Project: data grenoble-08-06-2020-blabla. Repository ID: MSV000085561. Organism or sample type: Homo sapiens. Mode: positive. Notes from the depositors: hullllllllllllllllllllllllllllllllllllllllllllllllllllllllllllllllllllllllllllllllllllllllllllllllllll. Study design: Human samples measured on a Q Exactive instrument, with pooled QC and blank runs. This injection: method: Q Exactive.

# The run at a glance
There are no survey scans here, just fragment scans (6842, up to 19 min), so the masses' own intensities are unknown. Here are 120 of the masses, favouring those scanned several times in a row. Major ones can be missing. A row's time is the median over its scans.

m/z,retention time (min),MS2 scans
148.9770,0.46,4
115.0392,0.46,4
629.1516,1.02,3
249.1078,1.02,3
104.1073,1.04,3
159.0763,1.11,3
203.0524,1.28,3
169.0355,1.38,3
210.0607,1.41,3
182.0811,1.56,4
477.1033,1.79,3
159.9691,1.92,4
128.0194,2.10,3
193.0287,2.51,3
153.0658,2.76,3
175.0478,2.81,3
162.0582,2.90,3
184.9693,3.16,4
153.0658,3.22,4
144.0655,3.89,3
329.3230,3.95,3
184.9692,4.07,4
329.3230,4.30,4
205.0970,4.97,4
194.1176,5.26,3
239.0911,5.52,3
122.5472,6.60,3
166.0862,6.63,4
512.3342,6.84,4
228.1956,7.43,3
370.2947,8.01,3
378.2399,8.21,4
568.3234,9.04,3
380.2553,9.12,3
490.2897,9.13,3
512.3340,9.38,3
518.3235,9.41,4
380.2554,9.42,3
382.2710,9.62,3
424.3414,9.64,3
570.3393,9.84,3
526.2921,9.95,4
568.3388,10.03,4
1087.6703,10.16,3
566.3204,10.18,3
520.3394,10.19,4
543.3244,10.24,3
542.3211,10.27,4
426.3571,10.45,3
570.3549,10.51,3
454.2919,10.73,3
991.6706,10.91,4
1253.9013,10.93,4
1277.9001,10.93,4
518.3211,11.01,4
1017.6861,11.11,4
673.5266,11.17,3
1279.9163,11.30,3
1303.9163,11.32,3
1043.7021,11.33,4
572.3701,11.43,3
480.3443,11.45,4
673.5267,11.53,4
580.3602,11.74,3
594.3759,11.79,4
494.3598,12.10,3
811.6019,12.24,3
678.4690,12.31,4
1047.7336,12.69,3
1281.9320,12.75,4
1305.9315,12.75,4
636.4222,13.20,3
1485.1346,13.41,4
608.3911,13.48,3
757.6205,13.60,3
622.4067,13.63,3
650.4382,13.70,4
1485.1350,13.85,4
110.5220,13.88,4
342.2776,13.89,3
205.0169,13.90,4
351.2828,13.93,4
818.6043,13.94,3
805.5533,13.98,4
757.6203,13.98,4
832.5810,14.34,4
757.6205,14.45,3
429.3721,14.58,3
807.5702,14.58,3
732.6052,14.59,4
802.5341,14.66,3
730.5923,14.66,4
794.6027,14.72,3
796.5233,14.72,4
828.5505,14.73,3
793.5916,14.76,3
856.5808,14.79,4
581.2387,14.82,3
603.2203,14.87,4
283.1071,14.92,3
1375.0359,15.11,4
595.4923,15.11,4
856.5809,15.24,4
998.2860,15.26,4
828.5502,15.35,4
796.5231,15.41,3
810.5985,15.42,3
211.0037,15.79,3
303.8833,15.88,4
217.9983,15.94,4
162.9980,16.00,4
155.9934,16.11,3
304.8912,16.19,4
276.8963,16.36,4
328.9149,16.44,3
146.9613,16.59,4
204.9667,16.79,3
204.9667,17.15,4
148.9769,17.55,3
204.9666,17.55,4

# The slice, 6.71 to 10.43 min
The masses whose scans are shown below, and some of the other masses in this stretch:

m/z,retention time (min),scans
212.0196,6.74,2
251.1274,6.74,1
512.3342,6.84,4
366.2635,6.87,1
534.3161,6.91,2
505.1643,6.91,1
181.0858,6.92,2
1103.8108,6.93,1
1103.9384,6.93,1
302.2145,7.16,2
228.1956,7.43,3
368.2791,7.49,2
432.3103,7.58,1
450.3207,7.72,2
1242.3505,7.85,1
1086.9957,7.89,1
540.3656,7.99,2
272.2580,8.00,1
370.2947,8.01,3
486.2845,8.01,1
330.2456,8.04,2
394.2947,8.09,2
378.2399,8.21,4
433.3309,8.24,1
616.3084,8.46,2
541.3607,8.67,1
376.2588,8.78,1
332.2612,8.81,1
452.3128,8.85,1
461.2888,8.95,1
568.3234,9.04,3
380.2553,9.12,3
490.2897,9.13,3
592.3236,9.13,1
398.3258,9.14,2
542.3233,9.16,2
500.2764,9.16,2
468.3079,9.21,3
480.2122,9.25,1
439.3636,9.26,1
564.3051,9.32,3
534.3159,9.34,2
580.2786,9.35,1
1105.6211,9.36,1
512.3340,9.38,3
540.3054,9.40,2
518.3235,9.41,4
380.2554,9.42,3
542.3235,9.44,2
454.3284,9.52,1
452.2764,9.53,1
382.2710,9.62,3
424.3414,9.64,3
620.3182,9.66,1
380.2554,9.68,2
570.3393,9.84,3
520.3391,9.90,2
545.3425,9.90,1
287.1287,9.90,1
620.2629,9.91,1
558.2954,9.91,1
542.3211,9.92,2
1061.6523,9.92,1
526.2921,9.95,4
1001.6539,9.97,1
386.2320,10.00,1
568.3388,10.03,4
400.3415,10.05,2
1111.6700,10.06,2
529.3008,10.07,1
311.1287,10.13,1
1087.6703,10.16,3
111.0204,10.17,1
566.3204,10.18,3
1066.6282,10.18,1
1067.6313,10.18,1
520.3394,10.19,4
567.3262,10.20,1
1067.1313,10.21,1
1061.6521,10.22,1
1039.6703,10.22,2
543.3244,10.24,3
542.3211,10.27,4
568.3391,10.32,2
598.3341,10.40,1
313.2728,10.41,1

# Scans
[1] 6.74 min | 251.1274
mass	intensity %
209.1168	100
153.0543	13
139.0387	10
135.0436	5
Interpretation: C14H19O4+; most likely C14H18O4 as [M+H]+. No structure assigned.
Peak assignments:
135.0436 = C8H7O2+
139.0387 = C7H7O3+
153.0543 = C8H9O3+ (C6H10O lost)
209.1168 = C12H17O3+ (C2H2O lost)

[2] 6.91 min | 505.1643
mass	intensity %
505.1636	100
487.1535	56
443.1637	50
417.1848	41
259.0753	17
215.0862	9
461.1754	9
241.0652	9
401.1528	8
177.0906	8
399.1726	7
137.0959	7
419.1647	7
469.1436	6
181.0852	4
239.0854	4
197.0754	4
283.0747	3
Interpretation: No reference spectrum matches. No formula scored well. Neutral losses: CO2 to 461.1754, C3H2O3 to 419.1647.

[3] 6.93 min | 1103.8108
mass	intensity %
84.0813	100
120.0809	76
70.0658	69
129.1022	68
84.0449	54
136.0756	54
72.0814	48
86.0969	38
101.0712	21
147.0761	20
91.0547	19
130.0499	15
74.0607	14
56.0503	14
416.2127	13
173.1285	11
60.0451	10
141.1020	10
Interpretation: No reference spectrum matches. No formula scored well. Low-mass fragments fit 173.1285 C8H17N2O2+, 136.0756 C8H10NO+, 130.0499 C5H8NO3+, 129.1022 C6H13N2O+, 120.0809 C8H10N+, 101.0712 C4H9N2O+, 91.0547 C7H7+, 86.0969 C5H12N+, 84.0813 C5H10N+, 84.0449 C4H6NO+, 74.0607 C3H8NO+, 72.0814 C4H10N+, 70.0658 C4H8N+, 60.0451 C2H6NO+.

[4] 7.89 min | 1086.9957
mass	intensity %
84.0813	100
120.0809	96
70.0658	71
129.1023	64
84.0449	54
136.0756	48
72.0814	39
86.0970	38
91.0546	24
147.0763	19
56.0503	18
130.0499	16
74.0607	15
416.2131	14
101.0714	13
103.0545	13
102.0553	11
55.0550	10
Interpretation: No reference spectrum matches. No formula scored well. Low-mass fragments fit 147.0763 C5H11N2O3+, 136.0756 C8H10NO+, 130.0499 C5H8NO3+, 129.1023 C6H13N2O+, 120.0809 C8H10N+, 103.0545 C8H7+, 102.0553 C4H8NO2+, 101.0714 C4H9N2O+, 91.0546 C7H7+, 86.0970 C5H12N+, 84.0813 C5H10N+, 84.0449 C4H6NO+, 74.0607 C3H8NO+, 72.0814 C4H10N+, 70.0658 C4H8N+.

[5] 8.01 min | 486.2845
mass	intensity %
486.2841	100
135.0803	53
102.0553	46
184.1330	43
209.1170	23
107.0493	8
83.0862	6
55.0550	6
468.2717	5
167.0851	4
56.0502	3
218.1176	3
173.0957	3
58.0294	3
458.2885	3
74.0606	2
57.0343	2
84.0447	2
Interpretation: Ion formula probably C28H40NO6+.
Chance of each structure for C28H39NO6 [M+H]+:
0.10 CC(C)(c1ccc(OCC(O)CO)cc1)c1ccc(OCC(O)CN(C=O)C2CCCCC2)cc1 (in silico)
0.90 something else
Peak assignments:
55.0550 = C4H7+
56.0502 = C3H6N+
57.0343 = C3H5O+
58.0294 = C2H4NO+
74.0606 = C3H8NO+
83.0862 = C6H11+
102.0553 = C4H8NO2+
107.0493 = C7H7O+
135.0803 = C9H11O+
167.0851 = C13H11+
173.0957 = C12H13O+
184.1330 = C10H18NO2+
209.1170 = C12H17O3+
218.1176 = C13H16NO2+
486.2841 = precursor

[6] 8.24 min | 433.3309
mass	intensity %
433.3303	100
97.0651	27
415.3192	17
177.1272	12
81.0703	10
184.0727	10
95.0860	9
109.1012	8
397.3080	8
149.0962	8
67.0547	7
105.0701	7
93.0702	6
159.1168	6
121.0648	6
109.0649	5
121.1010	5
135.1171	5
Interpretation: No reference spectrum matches. No formula scored well. Low-mass fragments fit 159.1168 C12H15+, 149.0962 C10H13O+, 135.1171 C10H15+, 121.1010 C9H13+, 121.0648 C8H9O+, 109.1012 C8H13+, 109.0649 C7H9O+, 105.0701 C8H9+, 97.0651 C6H9O+, 95.0860 C7H11+, 93.0702 C7H9+, 81.0703 C6H9+, 67.0547 C5H7+.

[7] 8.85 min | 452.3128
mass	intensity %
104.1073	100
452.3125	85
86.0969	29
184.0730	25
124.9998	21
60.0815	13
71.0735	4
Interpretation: C22H47NO6P+; most likely C22H46NO6P as [M+H]+. No structure assigned. Likely class: Glycerophospholipids.
Peak assignments:
60.0815 = C3H10N+
86.0969 = C5H12N+
104.1073 = C5H14NO+
124.9998 = C2H6O4P+
184.0730 = C5H15NO4P+
452.3125 = precursor

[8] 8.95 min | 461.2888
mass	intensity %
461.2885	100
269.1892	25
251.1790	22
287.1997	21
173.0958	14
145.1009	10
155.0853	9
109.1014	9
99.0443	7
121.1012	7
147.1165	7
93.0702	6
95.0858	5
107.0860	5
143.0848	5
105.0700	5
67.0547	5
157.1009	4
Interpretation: C27H41O6+; most likely C27H40O6 as [M+H]+. No structure assigned.
Peak assignments:
67.0547 = C5H7+
93.0702 = C7H9+
95.0858 = C7H11+
99.0443 = C5H7O2+
105.0700 = C8H9+
107.0860 = C8H11+
109.1014 = C8H13+
121.1012 = C9H13+
145.1009 = C11H13+
147.1165 = C11H15+
155.0853 = C12H11+
157.1009 = C12H13+
173.0958 = C12H13O+
461.2885 = precursor

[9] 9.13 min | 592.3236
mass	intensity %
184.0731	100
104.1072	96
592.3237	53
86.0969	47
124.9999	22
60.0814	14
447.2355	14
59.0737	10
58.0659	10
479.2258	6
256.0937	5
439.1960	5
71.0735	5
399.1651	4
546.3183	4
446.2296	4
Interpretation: Tentatively 2-(prostaglandin H2)-glycero-3-phosphocholine, CCCCCC(O)C=CC1C2CC(OO2)C1CC=CCCCC(=O)OC(CO)COP(=O)([O-])OCC[N+](C)(C)C or a related isomer (C28H50NO10P, [M+H]+). Likely class: Fatty Acyls.
Chance of each structure for C28H50NO10P [M+H]+:
0.16 2-(prostaglandin H2)-glycero-3-phosphocholine, CCCCCC(O)C=CC1C2CC(OO2)C1CC=CCCCC(=O)OC(CO)COP(=O)([O-])OCC[N+](C)(C)C
0.12 2-(prostaglandin E2)-glycero-3-phosphocholine, CCCCCC(O)C=CC1C(O)CC(=O)C1CC=CCCCC(=O)OC(CO)COP(=O)([O-])OCC[N+](C)(C)C
0.72 something else
Peak assignments:
58.0659 = C3H8N+
60.0814 = C3H10N+
86.0969 = C5H12N+
104.1072 = C5H14NO+
124.9999 = C2H6O4P+
184.0731 = C5H15NO4P+
447.2355 = C18H40O10P+
592.3237 = precursor

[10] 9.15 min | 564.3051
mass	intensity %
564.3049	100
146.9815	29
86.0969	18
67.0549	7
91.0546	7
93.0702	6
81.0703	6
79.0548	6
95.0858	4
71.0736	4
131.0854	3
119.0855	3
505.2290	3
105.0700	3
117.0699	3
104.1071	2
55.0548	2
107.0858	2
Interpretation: Likely the lipid LPC 20:5 (C28H48NO7P, [M+Na]+).
Peak assignments:
55.0548 = C4H7+
67.0549 = C5H7+
79.0548 = C6H7+
81.0703 = C6H9+
86.0969 = C5H12N+
91.0546 = C7H7+
93.0702 = C7H9+
95.0858 = C7H11+
104.1071 = C5H14NO+
105.0700 = C8H9+
107.0858 = C8H11+
117.0699 = C9H9+
119.0855 = C9H11+
131.0854 = C10H11+
146.9815 = C2H5NaO4P+
564.3049 = precursor

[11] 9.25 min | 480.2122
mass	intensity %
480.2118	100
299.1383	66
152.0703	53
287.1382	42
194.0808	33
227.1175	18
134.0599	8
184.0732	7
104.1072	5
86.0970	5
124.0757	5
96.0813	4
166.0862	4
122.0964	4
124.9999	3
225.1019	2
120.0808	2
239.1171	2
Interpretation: C26H30N3O6+; most likely C26H29N3O6 as [M+H]+. No structure assigned. Likely class: Tetrapyrroles and derivatives.
Chance of each structure for C26H29N3O6 [M+H]+:
0.15 C=CC1=C(C)C(=O)NC1=Cc1[nH]c(Cc2[nH]c(C=O)c(C)c2CCC(=O)O)c(CCC(=O)O)c1C
0.15 C=CC1=C(C)C(=Cc2[nH]c(Cc3[nH]c(C=O)c(C)c3CCC(=O)O)c(CCC(=O)O)c2C)NC1=O
0.70 something else
Peak assignments:
86.0970 = C5H12N+
96.0813 = C6H10N+
104.1072 = C5H14NO+
122.0964 = C8H12N+
124.0757 = C7H10NO+
134.0599 = C8H8NO+
152.0703 = C8H10NO2+
166.0862 = C9H12NO2+
194.0808 = C10H12NO3+
227.1175 = C14H15N2O+
480.2118 = precursor

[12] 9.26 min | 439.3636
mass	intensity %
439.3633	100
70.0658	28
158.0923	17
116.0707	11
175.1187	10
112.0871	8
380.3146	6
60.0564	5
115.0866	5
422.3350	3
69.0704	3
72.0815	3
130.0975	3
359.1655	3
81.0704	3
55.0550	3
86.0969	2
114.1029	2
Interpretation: A weak lead: FA 18:1 amide of arginine, C24H46N4O3, [M+H]+.
Peak assignments:
55.0550 = C4H7+
69.0704 = C5H9+
70.0658 = C4H8N+
72.0815 = C4H10N+
81.0704 = C6H9+
86.0969 = C5H12N+
112.0871 = C5H10N3+
114.1029 = C5H12N3+
115.0866 = C5H11N2O+
116.0707 = C5H10NO2+
130.0975 = C5H12N3O+
158.0923 = C6H12N3O2+
175.1187 = C6H15N4O2+
380.3146 = C21H40N4O2+•
439.3633 = precursor

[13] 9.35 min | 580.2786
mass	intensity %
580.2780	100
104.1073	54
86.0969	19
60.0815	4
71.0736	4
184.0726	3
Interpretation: Elutes with scan 10, and together they fit one molecule, C28H48NO7P, as [M+Na]+ there and [M+K]+ here. A weak lead: LPC 20:5, C28H48NO7P, [M+K]+.
Peak assignments:
60.0815 = C3H10N+
86.0969 = C5H12N+
104.1073 = C5H14NO+
580.2780 = precursor

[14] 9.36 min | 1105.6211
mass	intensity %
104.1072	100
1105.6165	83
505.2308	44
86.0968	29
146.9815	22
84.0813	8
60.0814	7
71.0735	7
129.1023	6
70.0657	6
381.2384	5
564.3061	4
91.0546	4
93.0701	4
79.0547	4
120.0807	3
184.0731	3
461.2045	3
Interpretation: This mass peaks at the same time as that of scan 10, and together they fit one molecule, C28H48NO7P, as [M+Na]+ there and [2M+Na]+ here. Going by this scan only: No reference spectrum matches. No formula scored well. Low-mass fragments fit 129.1023 C6H13N2O+, 104.1072 C5H14NO+, 86.0968 C5H12N+, 84.0813 C5H10N+, 70.0657 C4H8N+, 60.0814 C3H10N+.

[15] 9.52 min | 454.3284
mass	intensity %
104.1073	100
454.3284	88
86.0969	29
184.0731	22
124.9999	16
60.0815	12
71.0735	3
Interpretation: Likely the lipid LPC O-14:0 (C22H48NO6P, [M+H]+).
Peak assignments:
60.0815 = C3H10N+
86.0969 = C5H12N+
104.1073 = C5H14NO+
124.9999 = C2H6O4P+
184.0731 = C5H15NO4P+
454.3284 = precursor

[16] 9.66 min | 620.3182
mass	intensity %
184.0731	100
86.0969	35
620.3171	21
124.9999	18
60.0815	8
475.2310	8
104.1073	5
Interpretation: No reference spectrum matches. No formula scored well. Low-mass fragments fit 104.1073 C5H14NO+, 86.0969 C5H12N+.

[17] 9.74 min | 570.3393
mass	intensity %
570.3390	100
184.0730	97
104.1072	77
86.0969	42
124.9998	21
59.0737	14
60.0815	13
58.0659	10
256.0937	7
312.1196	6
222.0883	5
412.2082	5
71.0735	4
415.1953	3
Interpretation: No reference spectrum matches. No formula scored well. Low-mass fragments fit 104.1072 C5H14NO+, 86.0969 C5H12N+, 60.0815 C3H10N+.

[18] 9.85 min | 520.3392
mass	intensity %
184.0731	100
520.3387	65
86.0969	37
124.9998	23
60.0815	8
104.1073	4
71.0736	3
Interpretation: Lipid: LPC 18:2 (C26H50NO7P, [M+H]+).
Peak assignments:
60.0815 = C3H10N+
86.0969 = C5H12N+
104.1073 = C5H14NO+
124.9998 = C2H6O4P+
184.0731 = C5H15NO4P+
520.3387 = precursor

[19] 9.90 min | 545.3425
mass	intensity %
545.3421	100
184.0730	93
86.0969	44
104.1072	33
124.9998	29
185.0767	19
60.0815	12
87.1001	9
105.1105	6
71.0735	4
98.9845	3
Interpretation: A weak lead: LPC 20:4, C28H50NO7P, [M+H]+. What was isolated is the M+1 isotope of that ion.

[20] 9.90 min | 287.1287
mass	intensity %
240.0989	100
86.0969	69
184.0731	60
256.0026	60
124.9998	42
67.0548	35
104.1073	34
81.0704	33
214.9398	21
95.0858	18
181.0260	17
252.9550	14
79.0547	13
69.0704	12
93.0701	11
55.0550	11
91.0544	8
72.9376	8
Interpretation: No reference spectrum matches. No formula scored well. Low-mass fragments fit 104.1073 C5H14NO+, 95.0858 C7H11+, 93.0701 C7H9+, 91.0544 C7H7+, 86.0969 C5H12N+, 81.0704 C6H9+, 79.0547 C6H7+, 69.0704 C5H9+, 67.0548 C5H7+.

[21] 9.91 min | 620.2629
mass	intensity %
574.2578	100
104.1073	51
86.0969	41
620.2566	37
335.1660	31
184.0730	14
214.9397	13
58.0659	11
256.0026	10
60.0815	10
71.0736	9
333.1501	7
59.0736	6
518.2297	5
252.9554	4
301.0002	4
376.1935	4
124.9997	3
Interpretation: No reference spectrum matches. No formula scored well. Low-mass fragments fit 104.1073 C5H14NO+, 86.0969 C5H12N+.

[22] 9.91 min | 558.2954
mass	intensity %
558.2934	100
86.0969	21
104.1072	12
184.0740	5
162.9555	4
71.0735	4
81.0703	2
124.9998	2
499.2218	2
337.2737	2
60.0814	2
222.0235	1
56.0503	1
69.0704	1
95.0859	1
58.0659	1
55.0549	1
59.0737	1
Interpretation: Appears at about the same time as scan 18, and the two masses fit one molecule, C26H50NO7P, as [M+H]+ there and [M+K]+ here. Going by this scan only: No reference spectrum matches. No formula scored well. Low-mass fragments fit 104.1072 C5H14NO+, 86.0969 C5H12N+, 81.0703 C6H9+, 60.0814 C3H10N+.

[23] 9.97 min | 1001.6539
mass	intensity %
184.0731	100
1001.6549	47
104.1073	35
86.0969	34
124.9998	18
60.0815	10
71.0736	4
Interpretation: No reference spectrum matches. No formula scored well. Low-mass fragments fit 104.1073 C5H14NO+, 86.0969 C5H12N+.

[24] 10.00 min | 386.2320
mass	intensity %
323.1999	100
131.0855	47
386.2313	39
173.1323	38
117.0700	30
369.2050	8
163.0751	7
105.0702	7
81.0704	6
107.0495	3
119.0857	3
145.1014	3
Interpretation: Ion formula C23H32NO4+; adduct and structure open.
Peak assignments:
81.0704 = C6H9+
105.0702 = C8H9+
117.0700 = C9H9+
131.0855 = C10H11+
163.0751 = C10H11O2+
173.1323 = C13H17+
386.2313 = precursor

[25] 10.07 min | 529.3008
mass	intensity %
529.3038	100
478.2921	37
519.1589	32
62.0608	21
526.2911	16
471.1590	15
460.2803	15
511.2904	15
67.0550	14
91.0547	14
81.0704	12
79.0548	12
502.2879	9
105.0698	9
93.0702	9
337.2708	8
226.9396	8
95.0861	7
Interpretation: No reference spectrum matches. No formula scored well. Low-mass fragments fit 105.0698 C8H9+, 95.0861 C7H11+, 93.0702 C7H9+, 91.0547 C7H7+, 81.0704 C6H9+, 79.0548 C6H7+.

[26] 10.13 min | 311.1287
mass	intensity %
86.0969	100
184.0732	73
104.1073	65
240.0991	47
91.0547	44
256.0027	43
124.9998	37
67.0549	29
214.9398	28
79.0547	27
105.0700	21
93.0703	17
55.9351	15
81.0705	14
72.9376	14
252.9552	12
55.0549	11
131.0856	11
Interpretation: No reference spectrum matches. No formula scored well. Low-mass fragments fit 131.0856 C10H11+, 105.0700 C8H9+, 104.1073 C5H14NO+, 93.0703 C7H9+, 91.0547 C7H7+, 86.0969 C5H12N+, 81.0705 C6H9+, 79.0547 C6H7+, 67.0549 C5H7+, 55.0549 C4H7+.

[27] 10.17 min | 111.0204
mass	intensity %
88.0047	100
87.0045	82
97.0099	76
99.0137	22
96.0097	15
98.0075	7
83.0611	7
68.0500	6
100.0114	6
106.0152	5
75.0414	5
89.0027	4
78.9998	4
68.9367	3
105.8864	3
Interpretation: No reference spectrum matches. No formula scored well.

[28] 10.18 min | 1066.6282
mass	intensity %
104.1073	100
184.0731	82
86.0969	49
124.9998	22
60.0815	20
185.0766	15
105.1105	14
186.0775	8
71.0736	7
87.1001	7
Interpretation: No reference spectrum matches. No formula scored well. Low-mass fragments fit 104.1073 C5H14NO+, 86.0969 C5H12N+.

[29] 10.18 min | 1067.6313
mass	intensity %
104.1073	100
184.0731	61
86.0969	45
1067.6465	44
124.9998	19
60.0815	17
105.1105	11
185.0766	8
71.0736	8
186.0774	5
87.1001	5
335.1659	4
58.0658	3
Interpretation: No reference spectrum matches. No formula scored well. Low-mass fragments fit 104.1073 C5H14NO+, 86.0969 C5H12N+.

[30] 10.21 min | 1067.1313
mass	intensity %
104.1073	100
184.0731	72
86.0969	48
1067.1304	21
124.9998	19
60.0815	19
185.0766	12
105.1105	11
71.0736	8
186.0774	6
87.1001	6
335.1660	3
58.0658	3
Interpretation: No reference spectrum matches. No formula scored well. Low-mass fragments fit 104.1073 C5H14NO+, 86.0969 C5H12N+.

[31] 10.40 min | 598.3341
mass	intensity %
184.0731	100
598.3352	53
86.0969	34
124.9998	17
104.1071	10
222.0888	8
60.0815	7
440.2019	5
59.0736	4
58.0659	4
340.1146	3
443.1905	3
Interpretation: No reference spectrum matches. Candidate ion formulas, none certain: C32H49NNaO8+ 0.15. Low-mass fragments fit 104.1071 C5H14NO+, 86.0969 C5H12N+.

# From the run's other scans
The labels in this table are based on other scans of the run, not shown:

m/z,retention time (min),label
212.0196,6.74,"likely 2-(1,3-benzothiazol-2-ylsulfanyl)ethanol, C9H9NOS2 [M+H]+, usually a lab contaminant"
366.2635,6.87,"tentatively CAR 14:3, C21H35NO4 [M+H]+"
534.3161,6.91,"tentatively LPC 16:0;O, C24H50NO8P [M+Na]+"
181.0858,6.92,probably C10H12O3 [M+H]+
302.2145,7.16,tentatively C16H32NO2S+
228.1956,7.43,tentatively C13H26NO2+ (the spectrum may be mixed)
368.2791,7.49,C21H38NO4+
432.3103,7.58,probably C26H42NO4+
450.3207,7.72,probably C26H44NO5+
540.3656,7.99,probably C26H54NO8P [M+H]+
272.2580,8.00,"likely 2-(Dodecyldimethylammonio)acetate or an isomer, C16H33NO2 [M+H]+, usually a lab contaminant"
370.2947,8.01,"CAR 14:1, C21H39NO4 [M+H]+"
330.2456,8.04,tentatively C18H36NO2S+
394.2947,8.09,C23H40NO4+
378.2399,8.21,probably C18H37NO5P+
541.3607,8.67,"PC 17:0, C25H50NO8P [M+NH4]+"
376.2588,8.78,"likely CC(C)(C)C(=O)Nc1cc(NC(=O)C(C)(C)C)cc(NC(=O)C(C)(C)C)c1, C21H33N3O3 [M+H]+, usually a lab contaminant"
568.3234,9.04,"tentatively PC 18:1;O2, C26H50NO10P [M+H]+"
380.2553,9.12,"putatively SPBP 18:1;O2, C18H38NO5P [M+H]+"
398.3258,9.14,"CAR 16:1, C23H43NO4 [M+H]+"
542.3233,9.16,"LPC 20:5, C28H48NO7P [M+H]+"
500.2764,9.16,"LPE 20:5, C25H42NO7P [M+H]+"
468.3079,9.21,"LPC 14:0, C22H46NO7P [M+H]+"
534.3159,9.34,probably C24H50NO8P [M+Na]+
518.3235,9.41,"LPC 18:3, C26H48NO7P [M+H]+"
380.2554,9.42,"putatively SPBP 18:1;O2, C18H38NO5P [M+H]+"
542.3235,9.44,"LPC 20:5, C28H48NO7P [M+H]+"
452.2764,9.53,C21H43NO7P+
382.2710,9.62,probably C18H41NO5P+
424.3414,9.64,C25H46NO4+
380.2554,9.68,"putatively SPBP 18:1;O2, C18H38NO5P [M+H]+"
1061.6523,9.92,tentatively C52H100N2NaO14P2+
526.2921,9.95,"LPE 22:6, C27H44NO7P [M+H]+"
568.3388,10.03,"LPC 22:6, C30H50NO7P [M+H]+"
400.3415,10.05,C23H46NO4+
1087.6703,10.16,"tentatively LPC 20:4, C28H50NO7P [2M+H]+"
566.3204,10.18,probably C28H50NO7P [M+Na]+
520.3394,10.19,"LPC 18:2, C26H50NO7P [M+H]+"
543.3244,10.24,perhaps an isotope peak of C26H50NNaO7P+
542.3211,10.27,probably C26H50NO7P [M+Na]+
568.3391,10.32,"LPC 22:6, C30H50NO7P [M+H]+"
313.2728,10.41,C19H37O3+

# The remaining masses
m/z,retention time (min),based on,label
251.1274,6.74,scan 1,probably C14H18O4 [M+H]+
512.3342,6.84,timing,probably [M+H]+ of the molecule that gives 534.3161 (tentatively LPC 16:0;O)
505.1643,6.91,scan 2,unknown
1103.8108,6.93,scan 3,unknown
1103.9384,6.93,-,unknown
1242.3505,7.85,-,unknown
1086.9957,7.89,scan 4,unknown
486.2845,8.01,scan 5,tentatively C28H40NO6+
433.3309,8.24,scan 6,unknown
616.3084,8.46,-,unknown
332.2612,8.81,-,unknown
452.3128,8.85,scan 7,probably C22H46NO6P [M+H]+
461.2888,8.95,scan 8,probably C27H40O6 [M+H]+
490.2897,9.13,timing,probably [M+Na]+ of the molecule that gives 468.3079 (LPC 14:0)
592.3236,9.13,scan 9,"tentatively 2-(prostaglandin H2)-glycero-3-phosphocholine or an isomer, C28H50NO10P [M+H]+"
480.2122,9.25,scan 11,probably C26H29N3O6 [M+H]+
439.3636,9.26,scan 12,"tentatively FA 18:1 amide of arginine, C24H46N4O3 [M+H]+"
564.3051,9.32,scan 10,"likely LPC 20:5, C28H48NO7P [M+Na]+"
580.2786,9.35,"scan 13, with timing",probably [M+K]+ of the molecule that gives 564.3051 (likely LPC 20:5)
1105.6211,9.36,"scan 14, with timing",probably [2M+Na]+ of the molecule that gives 564.3051 (likely LPC 20:5)
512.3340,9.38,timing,probably [M+H]+ of the molecule that gives 534.3159 (C24H50NO8P)
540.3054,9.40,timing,probably [M+Na]+ of the molecule that gives 518.3235 (LPC 18:3)
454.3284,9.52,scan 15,"likely LPC O-14:0, C22H48NO6P [M+H]+"
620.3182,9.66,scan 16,unknown
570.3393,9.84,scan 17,unknown
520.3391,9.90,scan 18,"LPC 18:2, C26H50NO7P [M+H]+"
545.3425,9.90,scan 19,perhaps an isotope peak of C28H51NO7P+
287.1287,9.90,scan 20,unknown
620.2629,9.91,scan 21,unknown
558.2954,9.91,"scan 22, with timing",probably [M+K]+ of the molecule that gives 520.3391 (LPC 18:2)
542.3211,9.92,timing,probably [M+Na]+ of the molecule that gives 520.3391 (LPC 18:2)
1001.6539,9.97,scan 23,unknown
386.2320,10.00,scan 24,C23H32NO4+
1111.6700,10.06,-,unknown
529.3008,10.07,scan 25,unknown
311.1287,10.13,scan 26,unknown
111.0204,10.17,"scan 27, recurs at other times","unknown (perhaps background, or a peak's tail)"
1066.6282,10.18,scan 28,unknown
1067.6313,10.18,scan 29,unknown
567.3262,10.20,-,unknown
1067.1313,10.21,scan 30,unknown
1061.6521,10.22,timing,probably [2M+Na]+ of the molecule that gives 520.3394 (LPC 18:2)
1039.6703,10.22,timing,probably [2M+H]+ of the molecule that gives 520.3394 (LPC 18:2)
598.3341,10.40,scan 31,unknown

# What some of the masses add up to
- At 6.91 min, 2 masses probably come from one molecule, tentatively LPC 16:0;O (C24H50NO8P): 534.3161 [M+Na]+ and 512.3342 [M+H]+.
- At 9.21 min, 2 masses probably come from one molecule, LPC 14:0 (C22H46NO7P): 468.3079 [M+H]+ and 490.2897 [M+Na]+.
- At 9.32 min, 3 masses probably come from one molecule, likely LPC 20:5 (C28H48NO7P): 564.3051 [M+Na]+, 580.2786 [M+K]+ and 1105.6211 [2M+Na]+.
- At 9.34 min, 2 masses probably come from one molecule, C24H50NO8P: 534.3159 [M+Na]+ and 512.3340 [M+H]+.
- At 9.41 min, 2 masses probably come from one molecule, LPC 18:3 (C26H48NO7P): 518.3235 [M+H]+ and 540.3054 [M+Na]+.
- At 9.90 min, 3 masses probably come from one molecule, LPC 18:2 (C26H50NO7P): 520.3391 [M+H]+, 542.3211 [M+Na]+ and 558.2954 [M+K]+.
- At 10.19 min, 3 masses probably come from one molecule, LPC 18:2 (C26H50NO7P): 520.3394 [M+H]+, 1039.6703 [2M+H]+ and 1061.6521 [2M+Na]+.